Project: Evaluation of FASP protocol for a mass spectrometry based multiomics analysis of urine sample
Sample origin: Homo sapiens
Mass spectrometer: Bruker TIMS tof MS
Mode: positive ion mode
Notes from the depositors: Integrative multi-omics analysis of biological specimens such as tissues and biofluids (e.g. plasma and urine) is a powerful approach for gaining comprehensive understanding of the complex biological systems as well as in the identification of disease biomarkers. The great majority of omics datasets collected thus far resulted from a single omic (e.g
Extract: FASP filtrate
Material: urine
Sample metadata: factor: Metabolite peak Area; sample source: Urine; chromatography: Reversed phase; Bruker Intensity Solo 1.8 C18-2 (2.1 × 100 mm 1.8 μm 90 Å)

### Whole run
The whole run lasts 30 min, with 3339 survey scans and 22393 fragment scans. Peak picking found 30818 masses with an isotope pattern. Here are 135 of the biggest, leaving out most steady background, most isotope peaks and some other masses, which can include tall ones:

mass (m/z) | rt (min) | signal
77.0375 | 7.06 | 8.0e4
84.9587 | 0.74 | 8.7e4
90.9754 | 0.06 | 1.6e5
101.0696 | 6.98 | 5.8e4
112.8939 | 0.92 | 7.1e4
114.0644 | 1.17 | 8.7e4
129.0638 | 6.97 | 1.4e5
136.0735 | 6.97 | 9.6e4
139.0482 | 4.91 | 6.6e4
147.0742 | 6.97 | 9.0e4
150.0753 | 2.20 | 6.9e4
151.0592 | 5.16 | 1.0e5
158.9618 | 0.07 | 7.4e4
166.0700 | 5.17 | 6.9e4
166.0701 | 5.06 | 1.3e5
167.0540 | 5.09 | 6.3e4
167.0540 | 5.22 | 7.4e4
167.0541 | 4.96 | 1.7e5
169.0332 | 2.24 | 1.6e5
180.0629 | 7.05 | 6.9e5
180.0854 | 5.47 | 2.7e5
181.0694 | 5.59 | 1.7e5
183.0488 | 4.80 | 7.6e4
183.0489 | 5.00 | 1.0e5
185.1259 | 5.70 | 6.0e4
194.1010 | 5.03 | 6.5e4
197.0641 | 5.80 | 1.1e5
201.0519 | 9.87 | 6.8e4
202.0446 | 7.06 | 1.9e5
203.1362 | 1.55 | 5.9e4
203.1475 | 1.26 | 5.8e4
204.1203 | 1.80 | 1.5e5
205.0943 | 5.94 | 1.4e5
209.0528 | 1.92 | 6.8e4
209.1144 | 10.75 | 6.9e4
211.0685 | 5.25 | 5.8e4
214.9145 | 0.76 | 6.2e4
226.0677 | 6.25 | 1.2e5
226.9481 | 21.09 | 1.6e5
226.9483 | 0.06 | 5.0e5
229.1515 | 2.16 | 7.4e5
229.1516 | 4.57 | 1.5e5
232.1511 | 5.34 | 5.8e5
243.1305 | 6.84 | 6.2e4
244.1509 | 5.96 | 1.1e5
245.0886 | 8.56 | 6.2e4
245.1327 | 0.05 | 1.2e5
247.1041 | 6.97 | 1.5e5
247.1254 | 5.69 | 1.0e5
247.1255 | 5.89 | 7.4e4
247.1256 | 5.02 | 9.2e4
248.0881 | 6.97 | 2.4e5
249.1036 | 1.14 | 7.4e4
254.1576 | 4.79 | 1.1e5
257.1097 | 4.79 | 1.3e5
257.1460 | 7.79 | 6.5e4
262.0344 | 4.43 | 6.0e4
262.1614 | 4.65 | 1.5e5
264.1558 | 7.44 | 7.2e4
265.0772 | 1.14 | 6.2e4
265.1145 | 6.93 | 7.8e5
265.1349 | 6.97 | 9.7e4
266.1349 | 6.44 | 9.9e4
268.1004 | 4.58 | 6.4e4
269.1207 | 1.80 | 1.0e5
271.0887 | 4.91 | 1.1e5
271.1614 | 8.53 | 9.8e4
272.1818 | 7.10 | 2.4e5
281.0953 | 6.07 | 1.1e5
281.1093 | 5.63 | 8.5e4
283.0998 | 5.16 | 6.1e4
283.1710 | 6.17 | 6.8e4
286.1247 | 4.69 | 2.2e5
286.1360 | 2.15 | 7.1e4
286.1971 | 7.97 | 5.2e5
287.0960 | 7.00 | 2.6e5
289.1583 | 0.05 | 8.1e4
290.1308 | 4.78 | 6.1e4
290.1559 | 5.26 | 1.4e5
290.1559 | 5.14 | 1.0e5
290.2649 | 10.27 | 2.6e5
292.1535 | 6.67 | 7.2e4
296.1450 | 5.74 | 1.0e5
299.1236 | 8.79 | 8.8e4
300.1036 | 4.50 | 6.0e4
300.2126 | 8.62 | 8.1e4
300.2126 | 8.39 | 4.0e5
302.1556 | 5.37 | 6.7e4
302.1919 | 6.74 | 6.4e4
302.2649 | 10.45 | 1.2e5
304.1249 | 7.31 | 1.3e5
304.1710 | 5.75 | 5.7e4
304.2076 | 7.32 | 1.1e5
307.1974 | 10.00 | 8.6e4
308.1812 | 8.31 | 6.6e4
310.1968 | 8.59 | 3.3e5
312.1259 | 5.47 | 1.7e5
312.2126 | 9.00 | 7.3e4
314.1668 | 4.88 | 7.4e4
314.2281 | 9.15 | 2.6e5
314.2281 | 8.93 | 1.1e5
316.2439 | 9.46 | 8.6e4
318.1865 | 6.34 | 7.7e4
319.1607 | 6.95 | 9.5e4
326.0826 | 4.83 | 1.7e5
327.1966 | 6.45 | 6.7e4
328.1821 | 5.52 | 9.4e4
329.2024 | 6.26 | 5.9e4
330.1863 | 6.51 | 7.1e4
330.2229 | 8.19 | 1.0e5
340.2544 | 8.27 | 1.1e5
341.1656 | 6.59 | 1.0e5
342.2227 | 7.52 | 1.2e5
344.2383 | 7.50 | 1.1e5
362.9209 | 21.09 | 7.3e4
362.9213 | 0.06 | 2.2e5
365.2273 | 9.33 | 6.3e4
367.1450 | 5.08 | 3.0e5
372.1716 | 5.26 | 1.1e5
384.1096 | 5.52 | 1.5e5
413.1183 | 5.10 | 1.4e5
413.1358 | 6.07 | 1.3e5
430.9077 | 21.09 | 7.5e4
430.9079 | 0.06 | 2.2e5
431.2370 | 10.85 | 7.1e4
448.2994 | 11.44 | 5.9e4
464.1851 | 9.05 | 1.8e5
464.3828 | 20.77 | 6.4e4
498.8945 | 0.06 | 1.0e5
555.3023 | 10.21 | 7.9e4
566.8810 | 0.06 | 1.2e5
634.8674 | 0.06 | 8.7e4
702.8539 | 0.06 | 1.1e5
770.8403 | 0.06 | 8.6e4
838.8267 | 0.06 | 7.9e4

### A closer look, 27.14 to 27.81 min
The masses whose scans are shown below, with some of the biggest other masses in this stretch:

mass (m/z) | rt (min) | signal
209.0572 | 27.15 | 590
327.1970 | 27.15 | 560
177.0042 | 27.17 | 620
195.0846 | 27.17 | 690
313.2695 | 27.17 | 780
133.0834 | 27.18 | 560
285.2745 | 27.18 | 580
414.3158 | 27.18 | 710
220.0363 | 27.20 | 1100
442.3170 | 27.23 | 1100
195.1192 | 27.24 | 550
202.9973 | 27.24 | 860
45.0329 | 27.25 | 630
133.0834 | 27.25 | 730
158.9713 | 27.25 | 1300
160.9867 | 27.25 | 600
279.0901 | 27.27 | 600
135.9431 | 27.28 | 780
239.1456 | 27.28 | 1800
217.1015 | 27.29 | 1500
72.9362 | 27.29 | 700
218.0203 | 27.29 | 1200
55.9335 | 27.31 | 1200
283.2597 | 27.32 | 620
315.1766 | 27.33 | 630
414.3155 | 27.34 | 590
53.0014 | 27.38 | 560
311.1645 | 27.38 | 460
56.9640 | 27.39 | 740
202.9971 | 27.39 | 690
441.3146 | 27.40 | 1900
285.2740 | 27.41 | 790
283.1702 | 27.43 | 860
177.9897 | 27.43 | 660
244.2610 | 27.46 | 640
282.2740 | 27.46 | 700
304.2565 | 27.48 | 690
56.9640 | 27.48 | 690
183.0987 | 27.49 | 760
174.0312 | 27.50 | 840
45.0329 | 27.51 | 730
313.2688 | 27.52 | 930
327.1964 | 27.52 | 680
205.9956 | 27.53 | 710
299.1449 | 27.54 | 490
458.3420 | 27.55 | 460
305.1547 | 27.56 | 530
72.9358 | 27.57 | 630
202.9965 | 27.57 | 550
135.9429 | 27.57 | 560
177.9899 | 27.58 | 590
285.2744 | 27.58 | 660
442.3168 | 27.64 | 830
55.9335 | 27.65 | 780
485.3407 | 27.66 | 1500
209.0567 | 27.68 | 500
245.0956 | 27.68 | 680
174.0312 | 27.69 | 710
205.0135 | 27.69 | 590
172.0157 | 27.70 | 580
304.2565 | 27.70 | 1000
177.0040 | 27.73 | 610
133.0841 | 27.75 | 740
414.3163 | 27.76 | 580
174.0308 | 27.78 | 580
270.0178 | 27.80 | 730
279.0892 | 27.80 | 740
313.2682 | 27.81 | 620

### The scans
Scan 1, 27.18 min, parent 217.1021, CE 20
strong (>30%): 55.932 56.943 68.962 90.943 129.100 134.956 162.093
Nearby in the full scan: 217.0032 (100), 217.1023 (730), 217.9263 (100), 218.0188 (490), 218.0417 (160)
Likely inorganic or metal-containing ion. A better scan would help confirm this.

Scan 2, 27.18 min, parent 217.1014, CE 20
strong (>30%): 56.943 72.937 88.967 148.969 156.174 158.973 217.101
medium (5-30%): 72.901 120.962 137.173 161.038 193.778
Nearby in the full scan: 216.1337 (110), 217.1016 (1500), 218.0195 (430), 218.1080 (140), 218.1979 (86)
Likely inorganic or metal-containing ion. A better scan would help confirm this.

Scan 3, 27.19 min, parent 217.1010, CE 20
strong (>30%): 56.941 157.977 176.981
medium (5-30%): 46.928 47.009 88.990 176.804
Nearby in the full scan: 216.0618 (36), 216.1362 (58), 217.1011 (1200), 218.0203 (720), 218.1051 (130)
Likely inorganic or metal-containing ion. A better scan would help confirm this.

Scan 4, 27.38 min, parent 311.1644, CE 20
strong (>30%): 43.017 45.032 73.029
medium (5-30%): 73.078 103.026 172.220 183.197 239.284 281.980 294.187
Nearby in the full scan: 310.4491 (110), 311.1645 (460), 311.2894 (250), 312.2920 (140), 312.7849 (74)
Fragments with one fitting formula: 73.029 C3H5O2+, 45.032 C2H5O+, 43.017 C2H3O+. Ranked ion formulas (unconfirmed): C20H23O3+, score 0.38. The spectrum may be mixed.

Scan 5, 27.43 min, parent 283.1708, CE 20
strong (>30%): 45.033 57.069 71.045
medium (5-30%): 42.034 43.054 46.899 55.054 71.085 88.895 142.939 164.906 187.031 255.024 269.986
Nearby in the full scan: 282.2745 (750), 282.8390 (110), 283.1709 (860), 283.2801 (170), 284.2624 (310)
Best ion formula, uncertain: C12H27O7+. A better scan would help confirm this.
Fragment ions:
  71.085 C5H11+
  57.069 C4H9+
  55.054 C4H7+
  45.033 C2H5O+
  43.054 C3H7+
Chance of each structure for C12H26O7 [M+H]+:
  Hexaethylene glycol, OCCOCCOCCOCCOCCOCCO (0.21)
  other (0.79)

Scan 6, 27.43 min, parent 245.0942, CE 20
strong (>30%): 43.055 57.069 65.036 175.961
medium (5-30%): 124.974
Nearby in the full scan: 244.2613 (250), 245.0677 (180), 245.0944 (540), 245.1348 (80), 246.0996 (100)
Fragments with one fitting formula: 57.069 C4H9+, 43.055 C3H7+. The spectrum may be mixed.

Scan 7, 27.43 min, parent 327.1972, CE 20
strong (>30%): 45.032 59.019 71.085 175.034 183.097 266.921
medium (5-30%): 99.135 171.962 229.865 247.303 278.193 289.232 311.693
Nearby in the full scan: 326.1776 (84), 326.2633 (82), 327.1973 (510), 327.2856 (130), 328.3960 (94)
Fragments with one fitting formula: 71.085 C5H11+, 45.032 C2H5O+.

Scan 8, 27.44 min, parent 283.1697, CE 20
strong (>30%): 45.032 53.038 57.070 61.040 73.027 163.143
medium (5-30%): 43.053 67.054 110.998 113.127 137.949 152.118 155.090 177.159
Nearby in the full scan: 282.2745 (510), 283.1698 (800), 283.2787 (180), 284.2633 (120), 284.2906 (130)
Best ion formula, uncertain: C12H27O7+. A better scan would help confirm this.
Fragment ions:
  73.027 C3H5O2+
  67.054 C5H7+
  57.070 C4H9+
  53.038 C4H5+
  45.032 C2H5O+
  43.053 C3H7+
Chance of each structure for C12H26O7 [M+H]+:
  Hexaethylene glycol, OCCOCCOCCOCCOCCOCCO (0.21)
  other (0.79)

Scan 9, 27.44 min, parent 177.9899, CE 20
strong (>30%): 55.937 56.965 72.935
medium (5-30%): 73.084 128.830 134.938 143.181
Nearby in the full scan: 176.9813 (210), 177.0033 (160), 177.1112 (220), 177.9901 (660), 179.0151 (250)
Likely inorganic or metal-containing ion. A better scan would help confirm this.

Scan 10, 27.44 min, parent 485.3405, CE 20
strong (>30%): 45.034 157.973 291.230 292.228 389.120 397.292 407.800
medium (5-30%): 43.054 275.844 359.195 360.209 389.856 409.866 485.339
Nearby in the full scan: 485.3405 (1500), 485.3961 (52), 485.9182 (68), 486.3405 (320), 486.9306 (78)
Fragments with one fitting formula: 45.034 C2H5O+, 43.054 C3H7+.

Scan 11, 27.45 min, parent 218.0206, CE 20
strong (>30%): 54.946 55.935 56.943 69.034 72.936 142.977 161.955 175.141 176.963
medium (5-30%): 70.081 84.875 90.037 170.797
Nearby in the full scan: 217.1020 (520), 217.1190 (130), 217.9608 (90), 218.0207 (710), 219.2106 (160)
Likely inorganic or metal-containing ion.

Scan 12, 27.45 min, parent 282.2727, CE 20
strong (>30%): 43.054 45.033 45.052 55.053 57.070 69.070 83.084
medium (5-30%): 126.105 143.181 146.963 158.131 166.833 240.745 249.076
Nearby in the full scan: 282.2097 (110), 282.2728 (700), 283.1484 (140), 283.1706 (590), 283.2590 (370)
Fragments with one fitting formula: 69.070 C5H9+, 57.070 C4H9+, 55.053 C4H7+, 45.033 C2H5O+, 43.054 C3H7+.

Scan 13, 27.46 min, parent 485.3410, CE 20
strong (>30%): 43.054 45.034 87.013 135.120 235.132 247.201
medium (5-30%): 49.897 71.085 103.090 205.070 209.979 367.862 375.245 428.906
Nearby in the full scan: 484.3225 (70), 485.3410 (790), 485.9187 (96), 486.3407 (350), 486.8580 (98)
Fragments with one fitting formula: 71.085 C5H11+, 45.034 C2H5O+, 43.054 C3H7+.

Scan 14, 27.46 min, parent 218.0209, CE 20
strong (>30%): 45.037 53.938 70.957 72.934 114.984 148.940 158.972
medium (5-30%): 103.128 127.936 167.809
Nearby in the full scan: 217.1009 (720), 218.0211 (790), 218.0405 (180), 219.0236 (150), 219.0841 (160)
Likely inorganic or metal-containing ion.

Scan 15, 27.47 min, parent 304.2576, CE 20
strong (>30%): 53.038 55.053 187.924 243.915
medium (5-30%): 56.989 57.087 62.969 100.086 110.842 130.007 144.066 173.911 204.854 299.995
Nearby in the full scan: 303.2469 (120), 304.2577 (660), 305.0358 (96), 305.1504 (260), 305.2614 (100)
Best ion formula, uncertain: C18H35NNaO+. Another ion of the same compound would help confirm this. Some main peaks are unassigned, so the spectrum may be mixed.

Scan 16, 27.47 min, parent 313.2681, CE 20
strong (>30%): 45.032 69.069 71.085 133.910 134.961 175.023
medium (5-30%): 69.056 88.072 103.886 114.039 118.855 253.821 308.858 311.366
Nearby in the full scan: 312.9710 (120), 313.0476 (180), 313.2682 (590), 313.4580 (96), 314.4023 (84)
Best ion formula, uncertain: C19H37O3+. A better scan would help confirm this. Some main peaks are unassigned, so the spectrum may be mixed.

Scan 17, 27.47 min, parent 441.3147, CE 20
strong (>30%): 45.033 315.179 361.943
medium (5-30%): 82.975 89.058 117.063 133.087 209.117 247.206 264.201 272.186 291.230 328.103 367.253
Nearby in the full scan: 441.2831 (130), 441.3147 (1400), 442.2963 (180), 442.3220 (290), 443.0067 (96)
Fragments with one fitting formula: 89.058 C4H9O2+, 45.033 C2H5O+.

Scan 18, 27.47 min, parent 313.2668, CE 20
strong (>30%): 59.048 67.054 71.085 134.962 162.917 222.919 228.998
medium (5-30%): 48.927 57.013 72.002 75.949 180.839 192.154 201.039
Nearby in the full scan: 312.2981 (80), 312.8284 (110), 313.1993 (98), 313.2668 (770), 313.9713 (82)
Fragments with one fitting formula: 71.085 C5H11+, 59.048 C3H7O+.

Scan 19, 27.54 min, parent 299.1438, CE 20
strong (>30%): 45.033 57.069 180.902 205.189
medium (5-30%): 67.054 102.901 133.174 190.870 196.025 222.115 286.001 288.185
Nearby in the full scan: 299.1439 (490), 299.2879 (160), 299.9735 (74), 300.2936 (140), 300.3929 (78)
Fragments with one fitting formula: 57.069 C4H9+, 45.033 C2H5O+.

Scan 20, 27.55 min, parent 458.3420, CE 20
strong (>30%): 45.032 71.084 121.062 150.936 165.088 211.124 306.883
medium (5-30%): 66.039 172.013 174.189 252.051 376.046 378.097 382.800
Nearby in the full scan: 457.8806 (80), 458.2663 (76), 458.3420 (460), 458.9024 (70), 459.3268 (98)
Fragments with one fitting formula: 71.084 C5H11+, 45.032 C2H5O+.

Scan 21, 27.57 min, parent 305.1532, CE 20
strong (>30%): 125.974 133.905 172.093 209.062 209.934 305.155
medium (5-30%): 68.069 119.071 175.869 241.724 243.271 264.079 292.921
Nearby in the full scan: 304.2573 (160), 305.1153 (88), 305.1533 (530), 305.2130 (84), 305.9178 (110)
Best ion formula, uncertain: C12H26NaO7+. Another ion of the same compound would help confirm this. Some main peaks are unassigned, so the spectrum may be mixed. The spectrum may be mixed.

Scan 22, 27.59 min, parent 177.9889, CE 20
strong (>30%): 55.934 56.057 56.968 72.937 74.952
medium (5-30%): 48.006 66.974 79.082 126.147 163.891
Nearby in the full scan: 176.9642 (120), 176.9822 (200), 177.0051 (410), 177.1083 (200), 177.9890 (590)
Likely inorganic or metal-containing ion.

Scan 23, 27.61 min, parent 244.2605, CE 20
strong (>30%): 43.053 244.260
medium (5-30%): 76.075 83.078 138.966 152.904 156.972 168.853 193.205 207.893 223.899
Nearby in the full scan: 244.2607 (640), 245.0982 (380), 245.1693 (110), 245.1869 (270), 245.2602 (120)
Fragments with one fitting formula: 76.075 C3H10NO+, 43.053 C3H7+.

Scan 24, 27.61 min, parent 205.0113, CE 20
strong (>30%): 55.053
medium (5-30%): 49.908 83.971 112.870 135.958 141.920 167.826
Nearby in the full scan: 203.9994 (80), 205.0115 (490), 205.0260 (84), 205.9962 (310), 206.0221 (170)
Likely inorganic or metal-containing ion.

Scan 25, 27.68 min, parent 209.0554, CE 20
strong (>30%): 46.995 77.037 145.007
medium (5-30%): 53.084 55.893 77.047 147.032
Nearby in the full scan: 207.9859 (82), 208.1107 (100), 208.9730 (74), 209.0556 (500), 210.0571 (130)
Not annotated.

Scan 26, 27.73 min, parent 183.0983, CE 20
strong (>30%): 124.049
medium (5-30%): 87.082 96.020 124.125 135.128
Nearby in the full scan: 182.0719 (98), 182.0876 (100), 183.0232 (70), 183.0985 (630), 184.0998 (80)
Unassigned.

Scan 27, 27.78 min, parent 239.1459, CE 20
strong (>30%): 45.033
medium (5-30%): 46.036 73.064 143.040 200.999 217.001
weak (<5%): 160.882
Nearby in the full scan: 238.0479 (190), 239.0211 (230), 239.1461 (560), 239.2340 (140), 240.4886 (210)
Tentatively pentaethylene glycol, OCCOCCOCCOCCOCCO (C10H22O6, [M+H]+). A better scan would help confirm this.
Fragment ions:
  73.064 C4H9O+ loss of C6H14O5
  45.033 C2H5O+ loss of C8H18O5
Chance of each structure for C10H22O6 [M+H]+:
  pentaethylene glycol, OCCOCCOCCOCCOCCO (0.59)
  other (0.41)

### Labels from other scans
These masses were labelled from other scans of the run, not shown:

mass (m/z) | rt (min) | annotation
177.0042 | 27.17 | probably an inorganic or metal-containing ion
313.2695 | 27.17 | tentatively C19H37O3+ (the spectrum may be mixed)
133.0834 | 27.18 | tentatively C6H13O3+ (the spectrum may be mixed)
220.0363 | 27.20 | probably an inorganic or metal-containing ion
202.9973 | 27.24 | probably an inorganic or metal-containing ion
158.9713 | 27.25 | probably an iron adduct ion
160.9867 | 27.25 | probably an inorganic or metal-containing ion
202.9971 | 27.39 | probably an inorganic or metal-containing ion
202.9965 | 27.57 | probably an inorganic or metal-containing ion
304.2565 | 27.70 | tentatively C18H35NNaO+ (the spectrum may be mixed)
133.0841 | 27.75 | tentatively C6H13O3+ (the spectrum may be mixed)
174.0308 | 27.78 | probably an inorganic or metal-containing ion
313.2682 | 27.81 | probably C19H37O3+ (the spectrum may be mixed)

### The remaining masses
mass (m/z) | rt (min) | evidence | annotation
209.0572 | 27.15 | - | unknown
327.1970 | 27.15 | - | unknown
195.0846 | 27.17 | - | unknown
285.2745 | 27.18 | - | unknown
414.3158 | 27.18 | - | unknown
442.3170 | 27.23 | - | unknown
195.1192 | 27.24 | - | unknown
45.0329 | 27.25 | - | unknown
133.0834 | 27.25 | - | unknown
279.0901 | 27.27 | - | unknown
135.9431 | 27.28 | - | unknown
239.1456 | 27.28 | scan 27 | tentatively pentaethylene glycol, C10H22O6 [M+H]+, usually a lab contaminant
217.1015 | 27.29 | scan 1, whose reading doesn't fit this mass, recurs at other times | unknown (perhaps background, or a peak's tail)
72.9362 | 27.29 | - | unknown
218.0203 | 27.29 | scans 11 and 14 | probably an inorganic or metal-containing ion
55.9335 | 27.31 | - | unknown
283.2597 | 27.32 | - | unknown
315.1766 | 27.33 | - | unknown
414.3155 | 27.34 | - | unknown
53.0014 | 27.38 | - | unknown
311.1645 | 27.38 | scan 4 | unknown
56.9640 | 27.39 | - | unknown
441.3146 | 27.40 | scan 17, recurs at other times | unknown (perhaps background, or a peak's tail)
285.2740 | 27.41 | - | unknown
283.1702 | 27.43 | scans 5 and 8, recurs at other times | tentatively C12H27O7+ (perhaps background, or a peak's tail)
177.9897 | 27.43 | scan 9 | probably an inorganic or metal-containing ion
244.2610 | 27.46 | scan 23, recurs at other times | unknown (perhaps background, or a peak's tail)
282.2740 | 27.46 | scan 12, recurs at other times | unknown (perhaps background, or a peak's tail)
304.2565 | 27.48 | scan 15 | tentatively C18H35NNaO+ (the spectrum may be mixed)
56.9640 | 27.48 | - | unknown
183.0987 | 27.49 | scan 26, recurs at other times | unknown (perhaps background, or a peak's tail)
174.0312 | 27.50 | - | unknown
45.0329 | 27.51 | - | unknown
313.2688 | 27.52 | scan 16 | tentatively C19H37O3+ (the spectrum may be mixed)
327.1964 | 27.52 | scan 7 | unknown
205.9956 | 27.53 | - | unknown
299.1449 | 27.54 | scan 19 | unknown
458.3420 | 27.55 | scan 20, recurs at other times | unknown (perhaps background, or a peak's tail)
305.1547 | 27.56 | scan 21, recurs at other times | tentatively C12H26NaO7+ (the spectrum may be mixed) (perhaps background, or a peak's tail)
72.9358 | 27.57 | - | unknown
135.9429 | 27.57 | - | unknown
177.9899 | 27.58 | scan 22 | probably an inorganic or metal-containing ion
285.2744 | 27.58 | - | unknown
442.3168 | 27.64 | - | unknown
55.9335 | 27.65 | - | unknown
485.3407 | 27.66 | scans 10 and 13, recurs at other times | unknown (perhaps background, or a peak's tail)
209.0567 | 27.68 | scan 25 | unknown
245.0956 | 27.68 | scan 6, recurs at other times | unknown (perhaps background, or a peak's tail)
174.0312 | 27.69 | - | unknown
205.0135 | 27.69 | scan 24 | probably an inorganic or metal-containing ion
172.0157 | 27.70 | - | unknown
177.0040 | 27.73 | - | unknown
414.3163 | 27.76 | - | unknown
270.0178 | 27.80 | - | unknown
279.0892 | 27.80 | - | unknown